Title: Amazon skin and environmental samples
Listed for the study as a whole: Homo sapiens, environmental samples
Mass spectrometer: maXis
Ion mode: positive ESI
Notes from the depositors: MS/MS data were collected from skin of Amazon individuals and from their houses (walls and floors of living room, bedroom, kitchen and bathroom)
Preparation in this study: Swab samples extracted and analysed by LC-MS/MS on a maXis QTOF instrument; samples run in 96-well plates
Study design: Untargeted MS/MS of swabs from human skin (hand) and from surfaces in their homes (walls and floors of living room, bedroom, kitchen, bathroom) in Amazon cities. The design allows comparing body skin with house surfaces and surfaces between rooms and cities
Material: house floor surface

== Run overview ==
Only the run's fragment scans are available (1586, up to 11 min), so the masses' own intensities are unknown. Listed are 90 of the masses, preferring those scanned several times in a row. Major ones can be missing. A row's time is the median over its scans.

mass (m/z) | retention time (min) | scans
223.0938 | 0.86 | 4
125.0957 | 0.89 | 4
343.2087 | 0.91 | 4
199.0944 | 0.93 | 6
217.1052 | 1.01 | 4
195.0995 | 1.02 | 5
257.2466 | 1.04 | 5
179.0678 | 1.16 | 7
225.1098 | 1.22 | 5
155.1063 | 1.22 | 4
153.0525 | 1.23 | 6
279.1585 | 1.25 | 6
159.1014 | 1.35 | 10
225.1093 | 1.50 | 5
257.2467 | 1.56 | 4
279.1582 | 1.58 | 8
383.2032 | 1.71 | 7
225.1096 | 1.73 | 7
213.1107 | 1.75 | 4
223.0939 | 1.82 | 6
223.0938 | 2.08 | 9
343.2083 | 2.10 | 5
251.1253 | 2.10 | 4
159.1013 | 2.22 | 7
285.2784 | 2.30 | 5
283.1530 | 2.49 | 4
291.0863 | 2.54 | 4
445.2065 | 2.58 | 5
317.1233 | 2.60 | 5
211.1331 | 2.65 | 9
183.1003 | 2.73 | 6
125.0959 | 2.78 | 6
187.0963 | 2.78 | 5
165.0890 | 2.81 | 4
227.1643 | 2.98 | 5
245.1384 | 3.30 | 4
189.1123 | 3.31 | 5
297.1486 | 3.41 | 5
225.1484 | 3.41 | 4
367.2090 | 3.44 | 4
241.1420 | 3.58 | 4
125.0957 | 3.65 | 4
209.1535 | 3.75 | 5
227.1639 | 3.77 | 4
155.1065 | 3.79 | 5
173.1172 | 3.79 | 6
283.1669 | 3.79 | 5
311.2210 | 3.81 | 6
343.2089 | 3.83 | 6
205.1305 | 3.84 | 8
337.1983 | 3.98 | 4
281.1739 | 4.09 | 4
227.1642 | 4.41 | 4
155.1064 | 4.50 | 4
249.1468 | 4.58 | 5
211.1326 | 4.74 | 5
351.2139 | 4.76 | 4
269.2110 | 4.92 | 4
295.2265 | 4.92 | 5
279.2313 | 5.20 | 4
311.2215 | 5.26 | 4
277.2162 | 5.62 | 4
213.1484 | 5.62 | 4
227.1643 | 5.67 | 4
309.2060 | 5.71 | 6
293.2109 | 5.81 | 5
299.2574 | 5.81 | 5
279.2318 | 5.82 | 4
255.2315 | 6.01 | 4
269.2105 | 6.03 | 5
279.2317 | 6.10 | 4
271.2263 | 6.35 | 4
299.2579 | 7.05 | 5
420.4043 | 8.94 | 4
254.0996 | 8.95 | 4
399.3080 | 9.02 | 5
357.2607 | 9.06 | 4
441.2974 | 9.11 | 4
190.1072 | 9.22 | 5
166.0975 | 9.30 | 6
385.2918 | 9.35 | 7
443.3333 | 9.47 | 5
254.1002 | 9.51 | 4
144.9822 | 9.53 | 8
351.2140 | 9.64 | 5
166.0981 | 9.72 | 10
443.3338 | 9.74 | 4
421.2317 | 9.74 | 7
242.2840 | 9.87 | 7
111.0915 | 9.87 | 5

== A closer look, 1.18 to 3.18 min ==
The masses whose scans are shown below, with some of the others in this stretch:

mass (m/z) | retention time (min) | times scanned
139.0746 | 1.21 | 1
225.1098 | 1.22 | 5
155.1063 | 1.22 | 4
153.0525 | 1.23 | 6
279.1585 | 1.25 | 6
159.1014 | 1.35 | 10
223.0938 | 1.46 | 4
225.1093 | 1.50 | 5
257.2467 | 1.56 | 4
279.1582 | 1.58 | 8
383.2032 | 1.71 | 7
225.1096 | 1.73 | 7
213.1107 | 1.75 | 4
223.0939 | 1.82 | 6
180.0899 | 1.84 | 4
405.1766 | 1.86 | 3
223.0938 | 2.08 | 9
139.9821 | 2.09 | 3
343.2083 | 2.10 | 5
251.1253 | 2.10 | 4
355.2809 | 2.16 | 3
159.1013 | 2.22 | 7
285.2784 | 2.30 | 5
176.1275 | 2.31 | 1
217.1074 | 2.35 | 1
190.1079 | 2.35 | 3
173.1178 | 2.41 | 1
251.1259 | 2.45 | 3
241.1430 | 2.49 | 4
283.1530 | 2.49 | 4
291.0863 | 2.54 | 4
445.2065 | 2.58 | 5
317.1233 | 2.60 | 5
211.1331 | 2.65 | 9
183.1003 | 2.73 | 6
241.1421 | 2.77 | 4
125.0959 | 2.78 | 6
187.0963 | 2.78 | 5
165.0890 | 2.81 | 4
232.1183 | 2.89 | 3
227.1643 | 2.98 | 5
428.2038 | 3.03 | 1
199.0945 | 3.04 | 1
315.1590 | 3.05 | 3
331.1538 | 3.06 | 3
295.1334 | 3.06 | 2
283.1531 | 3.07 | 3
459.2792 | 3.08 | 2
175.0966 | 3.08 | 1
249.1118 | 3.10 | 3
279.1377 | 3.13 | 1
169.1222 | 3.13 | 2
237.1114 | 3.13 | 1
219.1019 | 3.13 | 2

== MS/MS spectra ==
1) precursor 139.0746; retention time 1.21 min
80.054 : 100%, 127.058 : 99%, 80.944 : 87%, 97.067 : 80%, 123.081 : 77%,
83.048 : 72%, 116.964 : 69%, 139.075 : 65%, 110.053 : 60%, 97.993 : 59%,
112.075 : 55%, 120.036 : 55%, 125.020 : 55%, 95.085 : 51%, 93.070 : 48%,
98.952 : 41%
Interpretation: Ion formula probably C8H11O2+. This scan alone may not settle the call. Some main peaks are unassigned, so the spectrum may be mixed.

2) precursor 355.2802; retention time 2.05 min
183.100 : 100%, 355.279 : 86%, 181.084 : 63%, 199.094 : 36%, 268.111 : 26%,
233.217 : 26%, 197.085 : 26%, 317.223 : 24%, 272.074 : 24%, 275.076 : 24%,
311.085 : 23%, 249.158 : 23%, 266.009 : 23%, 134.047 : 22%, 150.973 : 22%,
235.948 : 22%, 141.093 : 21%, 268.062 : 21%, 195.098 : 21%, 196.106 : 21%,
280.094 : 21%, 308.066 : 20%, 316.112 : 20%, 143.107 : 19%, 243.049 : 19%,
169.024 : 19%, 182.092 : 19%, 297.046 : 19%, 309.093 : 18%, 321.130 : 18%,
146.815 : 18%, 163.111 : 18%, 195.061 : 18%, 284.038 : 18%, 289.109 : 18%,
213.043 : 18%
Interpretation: By mass alone: 143.107 C8H15O2+.

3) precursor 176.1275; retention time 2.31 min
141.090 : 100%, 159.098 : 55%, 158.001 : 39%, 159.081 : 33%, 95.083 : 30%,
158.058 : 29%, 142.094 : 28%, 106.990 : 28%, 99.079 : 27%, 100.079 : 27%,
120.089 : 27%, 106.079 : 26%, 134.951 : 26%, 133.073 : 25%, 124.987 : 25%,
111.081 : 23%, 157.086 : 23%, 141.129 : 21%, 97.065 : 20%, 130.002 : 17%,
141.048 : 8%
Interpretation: Ion formula probably C8H18NO3+.

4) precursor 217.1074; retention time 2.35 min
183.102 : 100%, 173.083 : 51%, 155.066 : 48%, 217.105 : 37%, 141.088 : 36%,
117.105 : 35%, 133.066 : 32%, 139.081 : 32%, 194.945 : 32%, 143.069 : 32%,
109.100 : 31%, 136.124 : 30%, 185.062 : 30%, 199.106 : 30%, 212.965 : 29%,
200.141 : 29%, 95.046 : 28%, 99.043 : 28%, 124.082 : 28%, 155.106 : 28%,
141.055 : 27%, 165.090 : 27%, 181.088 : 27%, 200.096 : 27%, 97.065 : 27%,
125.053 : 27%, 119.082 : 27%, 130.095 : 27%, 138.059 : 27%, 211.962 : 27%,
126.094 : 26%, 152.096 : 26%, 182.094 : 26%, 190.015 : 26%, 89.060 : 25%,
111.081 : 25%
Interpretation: Ion formula probably C10H17O5+. Some main peaks are unassigned, so the spectrum may be mixed.

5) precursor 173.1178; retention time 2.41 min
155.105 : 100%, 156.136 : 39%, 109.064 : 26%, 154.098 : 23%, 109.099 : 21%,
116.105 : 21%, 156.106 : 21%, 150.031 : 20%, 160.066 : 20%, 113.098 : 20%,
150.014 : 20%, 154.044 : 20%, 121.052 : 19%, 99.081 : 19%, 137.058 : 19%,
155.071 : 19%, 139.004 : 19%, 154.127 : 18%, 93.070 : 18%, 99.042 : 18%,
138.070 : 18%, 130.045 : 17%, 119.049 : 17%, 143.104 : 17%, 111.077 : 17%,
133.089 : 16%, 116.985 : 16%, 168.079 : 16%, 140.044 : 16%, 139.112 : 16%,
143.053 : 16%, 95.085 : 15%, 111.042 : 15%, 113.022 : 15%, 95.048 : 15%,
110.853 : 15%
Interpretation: Likely formula C9H16O3 ([M+H]+, ion C9H17O3+). Some main peaks are unassigned, so the spectrum may be mixed.

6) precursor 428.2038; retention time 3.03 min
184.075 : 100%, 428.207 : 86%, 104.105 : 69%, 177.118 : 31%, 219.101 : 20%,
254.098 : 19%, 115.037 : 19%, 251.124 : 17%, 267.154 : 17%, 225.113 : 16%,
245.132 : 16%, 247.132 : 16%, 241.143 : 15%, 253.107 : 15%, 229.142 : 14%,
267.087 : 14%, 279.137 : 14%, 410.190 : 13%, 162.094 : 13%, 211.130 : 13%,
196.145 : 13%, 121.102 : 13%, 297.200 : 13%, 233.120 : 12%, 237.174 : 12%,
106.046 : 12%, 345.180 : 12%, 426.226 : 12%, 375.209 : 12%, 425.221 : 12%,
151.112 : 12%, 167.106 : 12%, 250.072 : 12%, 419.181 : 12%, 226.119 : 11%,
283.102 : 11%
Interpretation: By mass alone: 151.112 C10H15O+, 121.102 C9H13+.

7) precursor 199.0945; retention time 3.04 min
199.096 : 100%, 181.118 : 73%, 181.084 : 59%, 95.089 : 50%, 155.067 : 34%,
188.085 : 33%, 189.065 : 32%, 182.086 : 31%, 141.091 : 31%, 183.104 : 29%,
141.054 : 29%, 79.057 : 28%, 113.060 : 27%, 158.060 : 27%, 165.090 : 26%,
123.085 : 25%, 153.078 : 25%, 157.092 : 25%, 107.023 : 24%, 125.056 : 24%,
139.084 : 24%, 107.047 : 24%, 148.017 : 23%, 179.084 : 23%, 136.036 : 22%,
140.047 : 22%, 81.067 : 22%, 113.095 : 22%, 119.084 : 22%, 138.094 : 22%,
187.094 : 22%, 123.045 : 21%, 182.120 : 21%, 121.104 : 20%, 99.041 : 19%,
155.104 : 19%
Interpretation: Losses from the precursor: H2O to 181.084, CO2 to 155.104, C3H2O3 to 113.095.

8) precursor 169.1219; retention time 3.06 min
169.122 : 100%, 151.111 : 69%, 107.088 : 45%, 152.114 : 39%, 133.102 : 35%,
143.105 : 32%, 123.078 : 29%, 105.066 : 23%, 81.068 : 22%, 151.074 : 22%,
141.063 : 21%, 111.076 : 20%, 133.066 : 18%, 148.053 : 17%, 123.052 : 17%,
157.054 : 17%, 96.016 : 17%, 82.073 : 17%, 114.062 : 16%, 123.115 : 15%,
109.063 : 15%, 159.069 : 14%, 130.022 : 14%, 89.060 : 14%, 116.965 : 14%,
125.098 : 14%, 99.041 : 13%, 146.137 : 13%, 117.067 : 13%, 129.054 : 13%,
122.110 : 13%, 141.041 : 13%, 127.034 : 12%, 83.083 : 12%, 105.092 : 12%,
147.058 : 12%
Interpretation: Ion formula C10H17O2+; adduct and structure open. Some main peaks are unassigned, so the spectrum may be mixed.

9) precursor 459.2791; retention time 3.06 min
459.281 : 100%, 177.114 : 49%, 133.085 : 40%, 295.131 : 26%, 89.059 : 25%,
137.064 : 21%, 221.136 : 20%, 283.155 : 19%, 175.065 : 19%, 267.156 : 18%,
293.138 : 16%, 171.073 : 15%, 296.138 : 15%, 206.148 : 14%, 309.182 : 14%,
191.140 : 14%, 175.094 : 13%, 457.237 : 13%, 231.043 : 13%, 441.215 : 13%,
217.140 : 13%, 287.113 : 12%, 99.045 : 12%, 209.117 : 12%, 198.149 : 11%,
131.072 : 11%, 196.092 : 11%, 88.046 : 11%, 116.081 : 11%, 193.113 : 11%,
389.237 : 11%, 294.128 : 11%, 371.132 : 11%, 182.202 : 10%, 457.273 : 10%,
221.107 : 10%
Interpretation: Ion formula C20H43O11+; adduct and structure open. This scan alone may not settle the call. Some main peaks are unassigned, so the spectrum may be mixed.

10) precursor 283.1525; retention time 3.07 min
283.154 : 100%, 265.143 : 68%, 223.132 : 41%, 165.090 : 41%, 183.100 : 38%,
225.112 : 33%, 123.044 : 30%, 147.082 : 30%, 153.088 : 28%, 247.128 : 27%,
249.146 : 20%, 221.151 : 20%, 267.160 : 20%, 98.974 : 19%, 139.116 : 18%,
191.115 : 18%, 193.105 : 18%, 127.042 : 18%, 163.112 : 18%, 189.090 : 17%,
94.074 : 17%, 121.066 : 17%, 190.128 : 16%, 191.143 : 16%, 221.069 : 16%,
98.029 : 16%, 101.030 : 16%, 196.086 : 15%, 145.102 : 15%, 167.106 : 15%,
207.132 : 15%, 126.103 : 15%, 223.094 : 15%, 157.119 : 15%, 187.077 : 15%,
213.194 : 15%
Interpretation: Ion formula probably C15H23O5+. This scan alone may not settle the call.

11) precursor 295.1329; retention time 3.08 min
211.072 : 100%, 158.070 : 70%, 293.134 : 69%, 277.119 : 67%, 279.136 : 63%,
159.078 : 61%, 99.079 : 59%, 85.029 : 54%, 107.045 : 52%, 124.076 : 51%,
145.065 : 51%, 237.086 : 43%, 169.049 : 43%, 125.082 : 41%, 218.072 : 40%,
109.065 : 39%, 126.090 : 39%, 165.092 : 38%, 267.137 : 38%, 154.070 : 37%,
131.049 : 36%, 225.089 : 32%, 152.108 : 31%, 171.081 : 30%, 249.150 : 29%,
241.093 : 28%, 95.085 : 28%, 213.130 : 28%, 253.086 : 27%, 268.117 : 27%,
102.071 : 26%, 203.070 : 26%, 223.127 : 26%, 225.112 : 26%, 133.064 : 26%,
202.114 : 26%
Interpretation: Ion formula probably C19H19O3+. Some main peaks are unassigned, so the spectrum may be mixed.

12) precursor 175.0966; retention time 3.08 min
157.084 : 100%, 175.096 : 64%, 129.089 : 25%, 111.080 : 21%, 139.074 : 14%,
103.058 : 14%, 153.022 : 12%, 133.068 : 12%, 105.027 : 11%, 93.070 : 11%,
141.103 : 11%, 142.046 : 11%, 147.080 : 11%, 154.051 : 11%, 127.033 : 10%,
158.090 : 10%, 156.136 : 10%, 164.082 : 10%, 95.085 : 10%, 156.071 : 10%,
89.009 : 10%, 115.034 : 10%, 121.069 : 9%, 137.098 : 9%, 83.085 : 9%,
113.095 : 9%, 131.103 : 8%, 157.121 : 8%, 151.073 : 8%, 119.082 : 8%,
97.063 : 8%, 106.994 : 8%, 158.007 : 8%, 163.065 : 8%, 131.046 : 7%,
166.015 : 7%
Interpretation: Likely formula C8H14O4 ([M+H]+, ion C8H15O4+).

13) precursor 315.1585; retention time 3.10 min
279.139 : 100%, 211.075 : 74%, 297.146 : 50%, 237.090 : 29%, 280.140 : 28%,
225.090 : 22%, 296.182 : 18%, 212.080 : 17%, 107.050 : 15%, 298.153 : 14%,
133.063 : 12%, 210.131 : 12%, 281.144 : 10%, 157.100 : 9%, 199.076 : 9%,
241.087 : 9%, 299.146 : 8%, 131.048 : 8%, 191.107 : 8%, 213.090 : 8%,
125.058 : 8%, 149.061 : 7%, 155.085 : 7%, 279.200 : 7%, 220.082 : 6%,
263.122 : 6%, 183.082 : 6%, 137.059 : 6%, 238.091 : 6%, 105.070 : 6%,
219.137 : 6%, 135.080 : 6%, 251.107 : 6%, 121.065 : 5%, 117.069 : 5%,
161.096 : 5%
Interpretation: Tentatively Oc1ccc2cc1Oc1ccc(cc1)CCC(O)CC(O)CC2 or a related isomer (C19H22O4, [M+H]+).
Annotated peaks:
- m/z 279.139 C19H19O2+ (loss of 2 H2O)
- m/z 251.107 C17H15O2+
- m/z 241.087 C15H13O3+ (loss of C4H10O)
- m/z 237.090 C16H13O2+
- m/z 225.090 C15H13O2+ (loss of C4H10O2)
- m/z 219.137 C14H19O2+ (loss of C5H4O2)
- m/z 213.090 C14H13O2+ (loss of C5H10O2)
- m/z 211.075 C14H11O2+ (loss of C5H12O2)
- m/z 199.076 C13H11O2+ (loss of C6H12O2)
- m/z 191.107 C12H15O2+ (loss of C7H8O2)
- m/z 183.082 C13H11O+ (loss of C6H12O3)
- m/z 161.096 C11H13O+ (loss of C8H10O3)
- m/z 155.085 C12H11+ (loss of C7H12O4)
- m/z 137.059 C8H9O2+ (loss of C11H14O2)
- m/z 135.080 C9H11O+ (loss of C10H12O3)
- m/z 131.048 C9H7O+ (loss of C10H16O3)
- m/z 121.065 C8H9O+ (loss of C11H14O3)
- m/z 107.050 C7H7O+
- m/z 105.070 C8H9+
Possible structures for C19H22O4 [M+H]+ (probability):
- Oc1ccc2cc1Oc1ccc(cc1)CCC(O)CC(O)CC2, p=0.32
- Oc1ccc2cc1Oc1ccc(cc1)CCCCC(O)C(O)C2 (in silico), p=0.04
- Oc1ccc2cc1Oc1ccc(cc1)C(O)CCCC(O)CC2, p=0.04
- Oc1ccc2cc1Oc1ccc(cc1)C(O)CC(O)CCCC2, p=0.03
- something else, p=0.57

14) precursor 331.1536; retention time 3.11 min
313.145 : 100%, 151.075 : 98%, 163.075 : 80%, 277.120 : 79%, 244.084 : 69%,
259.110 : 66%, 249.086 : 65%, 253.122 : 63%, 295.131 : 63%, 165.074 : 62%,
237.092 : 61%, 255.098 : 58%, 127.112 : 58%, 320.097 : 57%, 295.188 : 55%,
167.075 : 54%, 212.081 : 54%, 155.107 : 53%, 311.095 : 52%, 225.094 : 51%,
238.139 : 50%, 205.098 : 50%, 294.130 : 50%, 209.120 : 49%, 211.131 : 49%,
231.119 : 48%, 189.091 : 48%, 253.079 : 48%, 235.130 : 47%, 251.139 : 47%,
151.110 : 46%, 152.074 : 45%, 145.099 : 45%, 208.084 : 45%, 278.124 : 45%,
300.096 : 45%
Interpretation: Likely formula C19H22O5 ([M+H]+, ion C19H23O5+).

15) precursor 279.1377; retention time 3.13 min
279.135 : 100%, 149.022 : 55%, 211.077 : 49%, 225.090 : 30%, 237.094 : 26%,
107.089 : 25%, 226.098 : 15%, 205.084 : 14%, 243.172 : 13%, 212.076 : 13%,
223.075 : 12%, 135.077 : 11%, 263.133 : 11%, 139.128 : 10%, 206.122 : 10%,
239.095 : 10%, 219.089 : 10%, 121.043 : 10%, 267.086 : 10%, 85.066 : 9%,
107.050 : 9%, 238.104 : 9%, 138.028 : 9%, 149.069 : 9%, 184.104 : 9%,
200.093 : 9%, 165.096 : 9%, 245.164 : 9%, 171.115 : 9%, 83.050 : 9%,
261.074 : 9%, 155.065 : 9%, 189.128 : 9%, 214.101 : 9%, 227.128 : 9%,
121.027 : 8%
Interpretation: Losses from the precursor: C4H8 to 223.075. By mass alone: 107.050 C7H7O+.

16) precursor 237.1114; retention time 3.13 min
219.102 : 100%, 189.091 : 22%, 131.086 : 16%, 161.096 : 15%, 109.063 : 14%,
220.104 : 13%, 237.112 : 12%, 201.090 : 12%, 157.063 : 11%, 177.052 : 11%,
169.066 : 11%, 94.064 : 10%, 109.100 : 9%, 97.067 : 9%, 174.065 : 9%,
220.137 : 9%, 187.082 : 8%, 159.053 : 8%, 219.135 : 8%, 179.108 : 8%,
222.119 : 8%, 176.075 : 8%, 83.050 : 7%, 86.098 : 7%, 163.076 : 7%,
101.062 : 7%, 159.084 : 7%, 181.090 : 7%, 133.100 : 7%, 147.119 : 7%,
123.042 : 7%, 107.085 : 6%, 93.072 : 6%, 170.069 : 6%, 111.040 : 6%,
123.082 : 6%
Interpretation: Ion formula probably C13H17O4+.
Annotated peaks:
- m/z 237.112 C13H17O4+ precursor
- m/z 219.102 C13H15O3+ (loss of H2O)
- m/z 189.091 C12H13O2+ (loss of CH4O2)
- m/z 179.108 C11H15O2+ (loss of C2H2O2)
- m/z 163.076 C10H11O2+ (loss of C3H6O2)
- m/z 161.096 C11H13O+ (loss of C2H4O3)
- m/z 131.086 C10H11+ (loss of C3H6O4)
- m/z 109.100 C8H13+ (loss of C5H4O4)
- m/z 107.085 C8H11+ (loss of C5H6O4)

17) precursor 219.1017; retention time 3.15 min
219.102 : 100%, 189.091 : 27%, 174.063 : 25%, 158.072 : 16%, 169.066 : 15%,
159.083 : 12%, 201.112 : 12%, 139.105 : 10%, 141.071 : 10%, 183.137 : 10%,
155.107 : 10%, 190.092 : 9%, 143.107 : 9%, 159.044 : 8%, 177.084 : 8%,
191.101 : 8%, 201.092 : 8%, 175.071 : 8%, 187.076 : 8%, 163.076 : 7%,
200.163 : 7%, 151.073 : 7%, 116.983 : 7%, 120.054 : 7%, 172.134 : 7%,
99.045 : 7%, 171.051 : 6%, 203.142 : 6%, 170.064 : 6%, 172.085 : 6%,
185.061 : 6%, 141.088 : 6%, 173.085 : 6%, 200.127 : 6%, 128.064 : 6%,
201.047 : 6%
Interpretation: Losses from the precursor: CH2O to 189.091. By mass alone: 172.134 C9H18NO2+, 155.107 C9H15O2+, 143.107 C8H15O2+, 141.071 C11H9+.

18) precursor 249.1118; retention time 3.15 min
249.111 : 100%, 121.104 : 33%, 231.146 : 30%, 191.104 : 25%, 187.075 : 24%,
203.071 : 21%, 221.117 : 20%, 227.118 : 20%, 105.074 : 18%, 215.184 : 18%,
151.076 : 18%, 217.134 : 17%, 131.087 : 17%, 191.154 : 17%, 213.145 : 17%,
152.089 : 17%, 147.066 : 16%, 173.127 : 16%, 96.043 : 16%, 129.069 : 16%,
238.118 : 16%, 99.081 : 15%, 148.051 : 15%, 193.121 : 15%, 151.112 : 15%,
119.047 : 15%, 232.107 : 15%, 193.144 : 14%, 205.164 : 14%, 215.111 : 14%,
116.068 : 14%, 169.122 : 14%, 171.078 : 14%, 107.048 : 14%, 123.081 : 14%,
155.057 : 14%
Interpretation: Ion formula C14H17O4+; adduct and structure open. This scan alone may not settle the call.

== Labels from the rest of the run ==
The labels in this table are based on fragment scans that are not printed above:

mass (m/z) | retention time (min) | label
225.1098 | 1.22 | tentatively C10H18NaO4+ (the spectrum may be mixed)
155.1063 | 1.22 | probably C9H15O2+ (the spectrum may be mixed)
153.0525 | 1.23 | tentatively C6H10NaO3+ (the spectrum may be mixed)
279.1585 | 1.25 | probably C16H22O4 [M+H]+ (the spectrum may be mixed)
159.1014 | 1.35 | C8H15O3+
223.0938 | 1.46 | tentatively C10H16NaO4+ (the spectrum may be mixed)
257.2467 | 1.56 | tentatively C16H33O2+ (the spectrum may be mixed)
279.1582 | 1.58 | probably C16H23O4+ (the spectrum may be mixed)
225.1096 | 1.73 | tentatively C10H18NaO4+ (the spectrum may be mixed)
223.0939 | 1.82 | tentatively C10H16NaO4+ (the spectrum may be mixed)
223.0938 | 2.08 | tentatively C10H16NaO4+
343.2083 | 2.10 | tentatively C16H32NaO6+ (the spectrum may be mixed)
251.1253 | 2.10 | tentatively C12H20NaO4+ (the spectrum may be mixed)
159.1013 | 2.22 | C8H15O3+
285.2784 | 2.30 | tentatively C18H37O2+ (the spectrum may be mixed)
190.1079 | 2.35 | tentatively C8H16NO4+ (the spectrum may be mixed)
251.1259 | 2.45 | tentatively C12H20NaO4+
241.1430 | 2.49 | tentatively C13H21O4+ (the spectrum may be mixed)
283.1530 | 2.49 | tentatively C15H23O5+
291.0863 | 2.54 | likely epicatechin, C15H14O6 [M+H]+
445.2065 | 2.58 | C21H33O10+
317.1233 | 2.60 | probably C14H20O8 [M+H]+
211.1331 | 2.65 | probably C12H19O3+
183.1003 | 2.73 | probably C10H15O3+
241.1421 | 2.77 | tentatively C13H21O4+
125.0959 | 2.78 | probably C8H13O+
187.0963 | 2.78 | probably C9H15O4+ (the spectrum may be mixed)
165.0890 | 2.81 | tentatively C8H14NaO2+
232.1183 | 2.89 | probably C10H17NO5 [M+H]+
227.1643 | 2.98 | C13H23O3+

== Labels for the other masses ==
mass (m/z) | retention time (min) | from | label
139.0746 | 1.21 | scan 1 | tentatively C8H11O2+ (the spectrum may be mixed)
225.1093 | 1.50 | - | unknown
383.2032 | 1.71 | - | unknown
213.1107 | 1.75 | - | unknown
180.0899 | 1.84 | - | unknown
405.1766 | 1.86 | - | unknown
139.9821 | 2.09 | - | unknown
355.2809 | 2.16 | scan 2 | unknown
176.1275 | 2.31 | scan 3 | tentatively C8H18NO3+
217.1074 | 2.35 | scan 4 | tentatively C10H17O5+ (the spectrum may be mixed)
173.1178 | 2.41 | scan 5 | probably C9H16O3 [M+H]+ (the spectrum may be mixed)
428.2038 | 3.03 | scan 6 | unknown
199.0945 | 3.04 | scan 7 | unknown
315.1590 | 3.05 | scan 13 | tentatively Oc1ccc2cc1Oc1ccc(cc1)CCC(O)CC(O)CC2 or an isomer, C19H22O4 [M+H]+
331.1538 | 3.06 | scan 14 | probably C19H22O5 [M+H]+
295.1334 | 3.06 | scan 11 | tentatively C19H19O3+ (the spectrum may be mixed)
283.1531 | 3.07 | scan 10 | tentatively C15H23O5+
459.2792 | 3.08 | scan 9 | probably C20H43O11+ (the spectrum may be mixed), in a PEG-type series, so probably a contaminant
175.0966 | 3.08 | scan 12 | probably C8H14O4 [M+H]+
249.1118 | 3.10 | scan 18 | probably C14H17O4+
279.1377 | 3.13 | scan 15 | unknown
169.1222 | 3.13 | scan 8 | probably C10H17O2+ (the spectrum may be mixed)
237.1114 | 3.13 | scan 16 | tentatively C13H17O4+
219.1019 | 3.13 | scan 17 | unknown